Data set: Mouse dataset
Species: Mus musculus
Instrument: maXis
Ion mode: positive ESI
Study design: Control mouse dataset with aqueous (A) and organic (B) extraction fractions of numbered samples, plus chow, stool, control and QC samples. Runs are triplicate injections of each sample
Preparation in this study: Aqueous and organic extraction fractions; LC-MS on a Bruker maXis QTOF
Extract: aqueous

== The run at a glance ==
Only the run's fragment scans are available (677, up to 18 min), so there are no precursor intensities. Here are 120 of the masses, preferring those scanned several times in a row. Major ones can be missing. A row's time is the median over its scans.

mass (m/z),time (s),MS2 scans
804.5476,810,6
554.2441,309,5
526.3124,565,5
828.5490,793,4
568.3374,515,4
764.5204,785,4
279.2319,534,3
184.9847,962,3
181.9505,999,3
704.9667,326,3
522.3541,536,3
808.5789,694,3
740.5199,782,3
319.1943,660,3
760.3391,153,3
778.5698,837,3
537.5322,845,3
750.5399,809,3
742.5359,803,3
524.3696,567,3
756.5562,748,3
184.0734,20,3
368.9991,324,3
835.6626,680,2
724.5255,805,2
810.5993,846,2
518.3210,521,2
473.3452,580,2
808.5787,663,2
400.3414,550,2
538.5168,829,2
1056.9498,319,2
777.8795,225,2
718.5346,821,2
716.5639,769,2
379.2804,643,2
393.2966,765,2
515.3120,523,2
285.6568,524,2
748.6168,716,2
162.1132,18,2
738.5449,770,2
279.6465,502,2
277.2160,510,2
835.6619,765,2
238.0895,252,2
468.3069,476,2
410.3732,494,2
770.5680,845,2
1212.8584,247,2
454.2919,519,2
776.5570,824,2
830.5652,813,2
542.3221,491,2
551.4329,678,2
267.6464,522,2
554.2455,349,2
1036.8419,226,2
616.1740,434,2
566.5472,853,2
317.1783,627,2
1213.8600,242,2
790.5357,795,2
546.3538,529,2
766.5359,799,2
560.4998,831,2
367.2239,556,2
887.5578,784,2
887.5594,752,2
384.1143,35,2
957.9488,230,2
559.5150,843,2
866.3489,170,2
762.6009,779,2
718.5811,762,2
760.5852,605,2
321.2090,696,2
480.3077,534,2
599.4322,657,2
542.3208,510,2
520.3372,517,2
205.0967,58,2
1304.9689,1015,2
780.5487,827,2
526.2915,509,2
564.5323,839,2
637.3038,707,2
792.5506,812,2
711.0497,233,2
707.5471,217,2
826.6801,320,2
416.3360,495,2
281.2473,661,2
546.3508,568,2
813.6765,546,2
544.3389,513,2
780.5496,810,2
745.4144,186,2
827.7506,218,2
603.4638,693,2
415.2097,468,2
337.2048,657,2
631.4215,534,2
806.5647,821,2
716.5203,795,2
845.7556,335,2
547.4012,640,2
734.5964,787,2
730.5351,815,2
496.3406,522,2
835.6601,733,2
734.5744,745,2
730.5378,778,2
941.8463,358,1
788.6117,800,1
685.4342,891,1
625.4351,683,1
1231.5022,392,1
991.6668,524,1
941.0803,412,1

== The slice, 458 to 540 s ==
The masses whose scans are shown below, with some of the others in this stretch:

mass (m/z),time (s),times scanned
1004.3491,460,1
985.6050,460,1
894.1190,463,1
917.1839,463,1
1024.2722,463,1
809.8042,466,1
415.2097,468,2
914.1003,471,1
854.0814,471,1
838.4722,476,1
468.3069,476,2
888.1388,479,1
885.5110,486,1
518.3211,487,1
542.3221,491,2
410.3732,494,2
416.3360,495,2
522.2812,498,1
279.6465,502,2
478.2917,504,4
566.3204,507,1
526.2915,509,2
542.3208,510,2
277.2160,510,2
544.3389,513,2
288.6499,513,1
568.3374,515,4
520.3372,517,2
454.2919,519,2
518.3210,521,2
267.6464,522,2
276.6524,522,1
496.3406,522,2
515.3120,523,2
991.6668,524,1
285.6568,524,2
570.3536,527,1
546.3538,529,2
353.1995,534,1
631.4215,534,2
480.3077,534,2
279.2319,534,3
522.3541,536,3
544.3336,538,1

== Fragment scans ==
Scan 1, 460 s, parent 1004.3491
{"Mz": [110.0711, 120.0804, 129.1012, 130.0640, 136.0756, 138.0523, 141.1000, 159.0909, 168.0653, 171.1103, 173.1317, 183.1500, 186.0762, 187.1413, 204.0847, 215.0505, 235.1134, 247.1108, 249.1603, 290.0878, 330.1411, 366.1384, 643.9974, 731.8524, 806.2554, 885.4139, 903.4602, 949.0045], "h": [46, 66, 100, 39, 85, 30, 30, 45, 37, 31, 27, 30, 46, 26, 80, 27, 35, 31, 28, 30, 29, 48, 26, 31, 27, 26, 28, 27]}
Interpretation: Fragments with one fitting formula: 173.1317 C13H17+, 159.0909 C10H11N2+, 120.0804 C8H10N+. Often a marker: 159.0909 (tryptophan immonium), 120.0804 (phenylalanine immonium); isomers are possible. No confident formula. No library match.

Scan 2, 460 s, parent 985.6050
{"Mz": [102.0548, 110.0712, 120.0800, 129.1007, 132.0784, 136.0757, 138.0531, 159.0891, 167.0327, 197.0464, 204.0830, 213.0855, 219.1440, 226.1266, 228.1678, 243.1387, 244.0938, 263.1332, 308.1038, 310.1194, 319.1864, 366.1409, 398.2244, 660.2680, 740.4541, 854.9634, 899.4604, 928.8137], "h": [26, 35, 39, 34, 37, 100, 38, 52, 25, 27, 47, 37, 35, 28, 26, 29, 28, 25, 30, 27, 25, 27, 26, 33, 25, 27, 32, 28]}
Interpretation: Fragments with one fitting formula: 120.0800 C8H10N+, 102.0548 C4H8NO2+. Often a marker: 120.0800 (phenylalanine immonium); isomers are possible. No confident formula. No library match.

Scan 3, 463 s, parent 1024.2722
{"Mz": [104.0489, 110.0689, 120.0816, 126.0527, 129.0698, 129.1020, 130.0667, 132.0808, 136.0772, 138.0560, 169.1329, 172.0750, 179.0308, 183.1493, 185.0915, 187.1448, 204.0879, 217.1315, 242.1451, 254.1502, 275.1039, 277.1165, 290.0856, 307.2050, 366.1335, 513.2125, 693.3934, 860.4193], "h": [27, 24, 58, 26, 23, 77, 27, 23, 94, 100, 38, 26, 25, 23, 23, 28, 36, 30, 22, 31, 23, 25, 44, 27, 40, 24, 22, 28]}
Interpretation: Fragments with one fitting formula: 132.0808 C9H10N+, 129.0698 C10H9+, 120.0816 C8H10N+, 104.0489 C7H6N+. Often a marker: 120.0816 (phenylalanine immonium); isomers are possible. No confident formula. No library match.

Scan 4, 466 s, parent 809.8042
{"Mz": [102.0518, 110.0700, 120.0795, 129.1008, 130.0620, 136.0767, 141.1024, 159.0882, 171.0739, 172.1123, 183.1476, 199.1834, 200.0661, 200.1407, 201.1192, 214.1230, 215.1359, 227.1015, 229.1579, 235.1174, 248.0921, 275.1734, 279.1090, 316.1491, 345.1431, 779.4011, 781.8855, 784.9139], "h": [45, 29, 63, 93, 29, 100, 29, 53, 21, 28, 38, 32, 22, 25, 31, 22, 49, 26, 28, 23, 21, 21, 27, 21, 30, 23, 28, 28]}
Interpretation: Fragments with one fitting formula: 172.1123 C12H14N+, 141.1024 C7H13N2O+. No confident formula. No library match.

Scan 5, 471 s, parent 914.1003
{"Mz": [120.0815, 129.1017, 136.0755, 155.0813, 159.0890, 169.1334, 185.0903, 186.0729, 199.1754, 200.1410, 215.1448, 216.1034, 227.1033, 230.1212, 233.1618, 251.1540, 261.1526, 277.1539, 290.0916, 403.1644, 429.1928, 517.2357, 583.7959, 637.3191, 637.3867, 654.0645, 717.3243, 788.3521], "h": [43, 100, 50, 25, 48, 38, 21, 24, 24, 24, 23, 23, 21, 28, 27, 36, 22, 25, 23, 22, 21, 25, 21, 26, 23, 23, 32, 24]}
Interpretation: Fragments with one fitting formula: 120.0815 C8H10N+. Often a marker: 120.0815 (phenylalanine immonium); isomers are possible. No confident formula. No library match.

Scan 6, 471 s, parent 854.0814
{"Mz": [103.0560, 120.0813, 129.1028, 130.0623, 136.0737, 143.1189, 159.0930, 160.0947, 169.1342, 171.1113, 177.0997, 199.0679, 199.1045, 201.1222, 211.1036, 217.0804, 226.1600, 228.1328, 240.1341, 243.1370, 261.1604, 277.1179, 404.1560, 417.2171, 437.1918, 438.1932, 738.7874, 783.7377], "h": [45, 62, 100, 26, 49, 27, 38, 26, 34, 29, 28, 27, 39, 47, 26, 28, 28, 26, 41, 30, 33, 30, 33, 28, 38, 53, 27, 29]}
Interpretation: Fragments with one fitting formula: 169.1342 C9H17N2O+, 120.0813 C8H10N+. Often a marker: 120.0813 (phenylalanine immonium); isomers are possible. No confident formula. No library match.

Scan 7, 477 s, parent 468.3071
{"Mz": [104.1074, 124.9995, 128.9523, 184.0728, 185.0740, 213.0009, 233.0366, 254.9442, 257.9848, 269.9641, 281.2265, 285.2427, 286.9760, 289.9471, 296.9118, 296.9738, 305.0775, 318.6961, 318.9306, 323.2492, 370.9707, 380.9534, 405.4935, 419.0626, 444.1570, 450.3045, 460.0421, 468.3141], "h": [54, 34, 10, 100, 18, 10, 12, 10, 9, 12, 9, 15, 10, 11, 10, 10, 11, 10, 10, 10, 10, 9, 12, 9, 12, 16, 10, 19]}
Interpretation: Lipid: LPC 14:0 (C22H46NO7P, [M+H]+).
Fragment ions: 285.2427 C17H33O3+; 184.0728 C5H15NO4P+; 124.9995 C2H6O4P+; 104.1074 C5H14NO+

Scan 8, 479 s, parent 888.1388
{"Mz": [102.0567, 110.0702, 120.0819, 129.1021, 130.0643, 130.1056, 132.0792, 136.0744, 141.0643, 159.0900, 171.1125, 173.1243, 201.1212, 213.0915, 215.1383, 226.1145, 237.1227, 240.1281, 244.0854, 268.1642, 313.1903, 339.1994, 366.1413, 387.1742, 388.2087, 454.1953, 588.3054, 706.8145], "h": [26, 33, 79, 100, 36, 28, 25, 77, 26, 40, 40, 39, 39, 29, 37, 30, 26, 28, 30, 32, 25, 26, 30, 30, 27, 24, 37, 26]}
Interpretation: Fragments with one fitting formula: 130.0643 C9H8N+. Often a marker: 130.0643 (indole methylene); isomers are possible. No confident formula. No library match.

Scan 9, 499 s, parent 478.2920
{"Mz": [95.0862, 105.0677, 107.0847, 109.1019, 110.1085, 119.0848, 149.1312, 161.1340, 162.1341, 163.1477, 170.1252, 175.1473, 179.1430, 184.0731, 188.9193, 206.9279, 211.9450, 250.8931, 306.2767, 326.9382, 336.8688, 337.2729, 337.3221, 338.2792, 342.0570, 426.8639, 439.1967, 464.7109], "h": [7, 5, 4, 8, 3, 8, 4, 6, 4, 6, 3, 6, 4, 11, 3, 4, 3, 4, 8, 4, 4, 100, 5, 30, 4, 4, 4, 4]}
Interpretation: The ion is C23H45NO7P+. (p = 0.99). Class: Glycerophospholipids.
Fragment ions: 337.2729 C21H37O3+; 306.2767 C20H36NO+; 184.0731 C5H15NO4P+; 175.1473 C13H19+; 163.1477 C12H19+; 119.0848 C9H11+; 109.1019 C8H13+; 95.0862 C7H11+

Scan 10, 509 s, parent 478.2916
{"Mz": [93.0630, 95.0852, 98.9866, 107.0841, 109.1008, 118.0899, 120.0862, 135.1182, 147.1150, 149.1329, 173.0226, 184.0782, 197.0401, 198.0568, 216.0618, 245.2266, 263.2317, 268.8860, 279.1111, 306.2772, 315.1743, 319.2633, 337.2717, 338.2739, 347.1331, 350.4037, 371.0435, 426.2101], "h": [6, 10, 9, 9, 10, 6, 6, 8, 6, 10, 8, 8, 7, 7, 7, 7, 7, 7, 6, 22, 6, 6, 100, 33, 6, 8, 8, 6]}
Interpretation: The ion is C23H45NO7P+. (p = 0.99).
Fragment ions: 337.2717 C21H37O3+; 319.2633 C21H35O2+; 306.2772 C20H36NO+; 245.2266 C18H29+; 216.0618 C5H15NO6P+; 149.1329 C11H17+; 109.1008 C8H13+; 107.0841 C8H11+; 95.0852 C7H11+

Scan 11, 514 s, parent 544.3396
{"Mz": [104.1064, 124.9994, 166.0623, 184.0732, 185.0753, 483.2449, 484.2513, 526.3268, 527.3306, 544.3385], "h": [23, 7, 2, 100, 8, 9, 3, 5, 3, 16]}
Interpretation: Lipid: LPC 20:4 (C28H50NO7P, [M+H]+).
Fragment ions: 544.3385 precursor; 526.3268 C28H49NO6P+ loss of H2O; 184.0732 C5H15NO4P+; 124.9994 C2H6O4P+; 104.1064 C5H14NO+

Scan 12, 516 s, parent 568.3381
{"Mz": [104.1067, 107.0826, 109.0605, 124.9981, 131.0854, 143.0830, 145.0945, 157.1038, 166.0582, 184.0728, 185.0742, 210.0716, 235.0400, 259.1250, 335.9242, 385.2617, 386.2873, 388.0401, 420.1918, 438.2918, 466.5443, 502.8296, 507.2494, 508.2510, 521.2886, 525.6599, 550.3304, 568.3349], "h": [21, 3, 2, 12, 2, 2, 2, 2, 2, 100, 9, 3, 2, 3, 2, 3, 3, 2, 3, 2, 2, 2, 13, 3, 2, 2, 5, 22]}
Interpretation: Level 3: LPC 22:6 | C30H50NO7P | [M+H]+.
Fragment ions: 568.3349 precursor; 550.3304 C30H49NO6P+ loss of H2O; 184.0728 C5H15NO4P+; 124.9981 C2H6O4P+; 104.1067 C5H14NO+

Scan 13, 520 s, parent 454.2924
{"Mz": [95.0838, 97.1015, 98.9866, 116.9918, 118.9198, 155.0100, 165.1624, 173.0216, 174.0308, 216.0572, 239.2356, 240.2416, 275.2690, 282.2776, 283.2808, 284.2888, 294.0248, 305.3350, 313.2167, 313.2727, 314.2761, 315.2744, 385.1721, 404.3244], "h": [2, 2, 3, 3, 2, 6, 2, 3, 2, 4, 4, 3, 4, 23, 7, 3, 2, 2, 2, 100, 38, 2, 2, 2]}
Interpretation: LPE 16:0, C21H44NO7P, [M+H]+; lysophosphatidylethanolamine by its class-specific fragments.
Fragment ions: 313.2727 C19H37O3+; 282.2776 C18H36NO+; 155.0100 C3H8O5P+

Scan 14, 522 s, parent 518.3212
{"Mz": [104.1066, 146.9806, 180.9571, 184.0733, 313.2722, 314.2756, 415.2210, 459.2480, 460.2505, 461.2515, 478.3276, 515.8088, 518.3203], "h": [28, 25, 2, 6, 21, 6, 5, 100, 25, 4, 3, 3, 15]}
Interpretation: Lipid LPC 16:0 (C24H50NO7P, [M+Na]+); chains and positions are not fixed. (p = 0.96).
Fragment ions: 518.3203 precursor; 459.2480 C21H41NaO7P+ loss of C3H9N; 415.2210 C19H37NaO6P+; 313.2722 C19H37O3+; 146.9806 C2H5NaO4P+; 104.1066 C5H14NO+

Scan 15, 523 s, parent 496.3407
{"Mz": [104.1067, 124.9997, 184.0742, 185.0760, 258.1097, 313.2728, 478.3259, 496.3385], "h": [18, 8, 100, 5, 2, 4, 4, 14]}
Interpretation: Appears at about the same time as scan 14, and the two masses fit one molecule, C24H50NO7P, as [M+Na]+ there and [M+H]+ here. Fragments are those of a lysophosphatidylcholine. Mass fits LPC 16:0, C24H50NO7P, as [M+H]+.
Fragment ions: 496.3385 precursor; 313.2728 C19H37O3+; 124.9997 C2H6O4P+; 104.1067 C5H14NO+

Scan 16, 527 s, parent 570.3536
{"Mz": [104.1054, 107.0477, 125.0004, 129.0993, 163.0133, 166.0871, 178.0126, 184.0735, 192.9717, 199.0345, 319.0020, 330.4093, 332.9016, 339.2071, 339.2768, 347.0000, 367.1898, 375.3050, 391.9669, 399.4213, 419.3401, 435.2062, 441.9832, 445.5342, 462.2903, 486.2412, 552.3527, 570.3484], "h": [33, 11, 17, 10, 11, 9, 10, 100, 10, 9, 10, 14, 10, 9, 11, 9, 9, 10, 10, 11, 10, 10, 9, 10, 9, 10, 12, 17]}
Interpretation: LPC 22:5, C30H52NO7P, [M+H]+; lysophosphatidylcholine by its class-specific fragments.
Fragment ions: 570.3484 precursor; 375.3050 C28H39+; 339.2071 C19H32O3P+; 199.0345 C5H12O6P+; 184.0735 C5H15NO4P+; 125.0004 C2H6O4P+; 107.0477 C7H7O+; 104.1054 C5H14NO+

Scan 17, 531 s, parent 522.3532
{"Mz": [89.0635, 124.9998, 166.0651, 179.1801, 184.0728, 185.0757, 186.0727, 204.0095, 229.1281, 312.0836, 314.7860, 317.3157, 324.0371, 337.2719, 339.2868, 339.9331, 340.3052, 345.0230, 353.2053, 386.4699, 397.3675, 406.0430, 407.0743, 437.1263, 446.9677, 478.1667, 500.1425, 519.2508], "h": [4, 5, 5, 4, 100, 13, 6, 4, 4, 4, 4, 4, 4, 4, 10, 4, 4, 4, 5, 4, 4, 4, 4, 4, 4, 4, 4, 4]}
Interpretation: The ion is C26H53NO7P+. (p = 0.99).
Fragment ions: 397.3675 C25H49O3+; 353.2053 C16H34O6P+; 339.2868 C21H39O3+; 337.2719 C21H37O3+; 184.0728 C5H15NO4P+; 166.0651 C12H8N+; 124.9998 C2H6O4P+

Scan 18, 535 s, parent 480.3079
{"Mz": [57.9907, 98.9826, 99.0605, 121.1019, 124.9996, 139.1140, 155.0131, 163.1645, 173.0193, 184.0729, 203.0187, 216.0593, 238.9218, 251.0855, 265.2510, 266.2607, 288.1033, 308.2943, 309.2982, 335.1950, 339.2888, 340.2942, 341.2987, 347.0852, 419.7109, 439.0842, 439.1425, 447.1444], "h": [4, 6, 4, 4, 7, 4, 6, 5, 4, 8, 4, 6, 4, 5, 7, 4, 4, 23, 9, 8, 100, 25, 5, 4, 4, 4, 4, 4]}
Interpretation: The ion is C23H47NO7P+. (p = 1.00).
Fragment ions: 339.2888 C21H39O3+; 335.1950 C16H32O5P+; 308.2943 C20H38NO+; 265.2510 C18H33O+; 184.0729 C5H15NO4P+; 124.9996 C2H6O4P+; 121.1019 C9H13+; 98.9826 H4O4P+

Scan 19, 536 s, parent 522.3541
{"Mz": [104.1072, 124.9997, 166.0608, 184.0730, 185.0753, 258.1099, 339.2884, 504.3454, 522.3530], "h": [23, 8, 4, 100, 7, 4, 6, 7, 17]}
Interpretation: [M+H]+ of LPC 18:1, C26H52NO7P (rule-based lipid annotation). The chain is known only by its carbons and double bonds.
Fragment ions: 522.3530 precursor; 504.3454 C26H51NO6P+ loss of H2O; 339.2884 C21H39O3+; 184.0730 C5H15NO4P+; 124.9997 C2H6O4P+; 104.1072 C5H14NO+

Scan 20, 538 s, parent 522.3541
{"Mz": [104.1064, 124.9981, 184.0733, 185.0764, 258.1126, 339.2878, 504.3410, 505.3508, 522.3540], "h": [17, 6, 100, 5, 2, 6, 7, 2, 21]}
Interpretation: Lipid: LPC 18:1 (C26H52NO7P, [M+H]+).
Fragment ions: 522.3540 precursor; 504.3410 C26H51NO6P+ loss of H2O; 339.2878 C21H39O3+; 184.0733 C5H15NO4P+; 124.9981 C2H6O4P+; 104.1064 C5H14NO+

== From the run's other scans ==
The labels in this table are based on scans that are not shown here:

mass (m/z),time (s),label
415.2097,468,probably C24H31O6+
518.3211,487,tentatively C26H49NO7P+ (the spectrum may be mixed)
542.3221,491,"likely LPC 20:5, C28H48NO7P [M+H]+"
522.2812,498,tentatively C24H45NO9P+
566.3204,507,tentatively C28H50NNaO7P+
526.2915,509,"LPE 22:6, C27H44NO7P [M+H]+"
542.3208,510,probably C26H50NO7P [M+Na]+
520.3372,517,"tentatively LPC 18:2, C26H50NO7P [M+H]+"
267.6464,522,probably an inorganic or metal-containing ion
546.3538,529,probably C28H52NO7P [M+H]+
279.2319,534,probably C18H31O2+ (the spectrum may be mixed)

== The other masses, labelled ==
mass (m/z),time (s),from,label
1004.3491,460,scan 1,unknown
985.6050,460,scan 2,unknown
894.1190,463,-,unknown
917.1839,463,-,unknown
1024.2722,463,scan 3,unknown
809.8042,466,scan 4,unknown
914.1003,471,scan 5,unknown
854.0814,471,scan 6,unknown
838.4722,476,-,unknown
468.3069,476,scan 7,"LPC 14:0, C22H46NO7P [M+H]+"
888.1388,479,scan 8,unknown
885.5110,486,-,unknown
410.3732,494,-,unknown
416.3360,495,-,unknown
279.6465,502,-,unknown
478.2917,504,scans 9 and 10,C23H45NO7P+
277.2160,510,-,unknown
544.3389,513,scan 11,"LPC 20:4, C28H50NO7P [M+H]+"
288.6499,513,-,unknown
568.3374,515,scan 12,"LPC 22:6, C30H50NO7P [M+H]+"
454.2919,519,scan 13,"LPE 16:0, C21H44NO7P [M+H]+"
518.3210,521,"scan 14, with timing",probably [M+Na]+ of the molecule that gives 496.3406 (LPC 16:0)
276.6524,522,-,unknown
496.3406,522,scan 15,"LPC 16:0, C24H50NO7P [M+H]+"
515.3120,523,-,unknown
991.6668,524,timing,probably [2M+H]+ of the molecule that gives 496.3406 (LPC 16:0)
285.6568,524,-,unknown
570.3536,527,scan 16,"LPC 22:5, C30H52NO7P [M+H]+"
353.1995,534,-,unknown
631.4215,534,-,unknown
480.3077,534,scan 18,C23H47NO7P+
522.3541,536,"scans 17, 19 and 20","LPC 18:1, C26H52NO7P [M+H]+"
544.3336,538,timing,probably [M+Na]+ of the molecule that gives 522.3541 (LPC 18:1)

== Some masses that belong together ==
- At 522 s, 3 masses probably come from one molecule, LPC 16:0 (C24H50NO7P): 496.3406 [M+H]+, 518.3210 [M+Na]+ and 991.6668 [2M+H]+.
- At 536 s, 2 masses probably come from one molecule, LPC 18:1 (C26H52NO7P): 522.3541 [M+H]+ and 544.3336 [M+Na]+.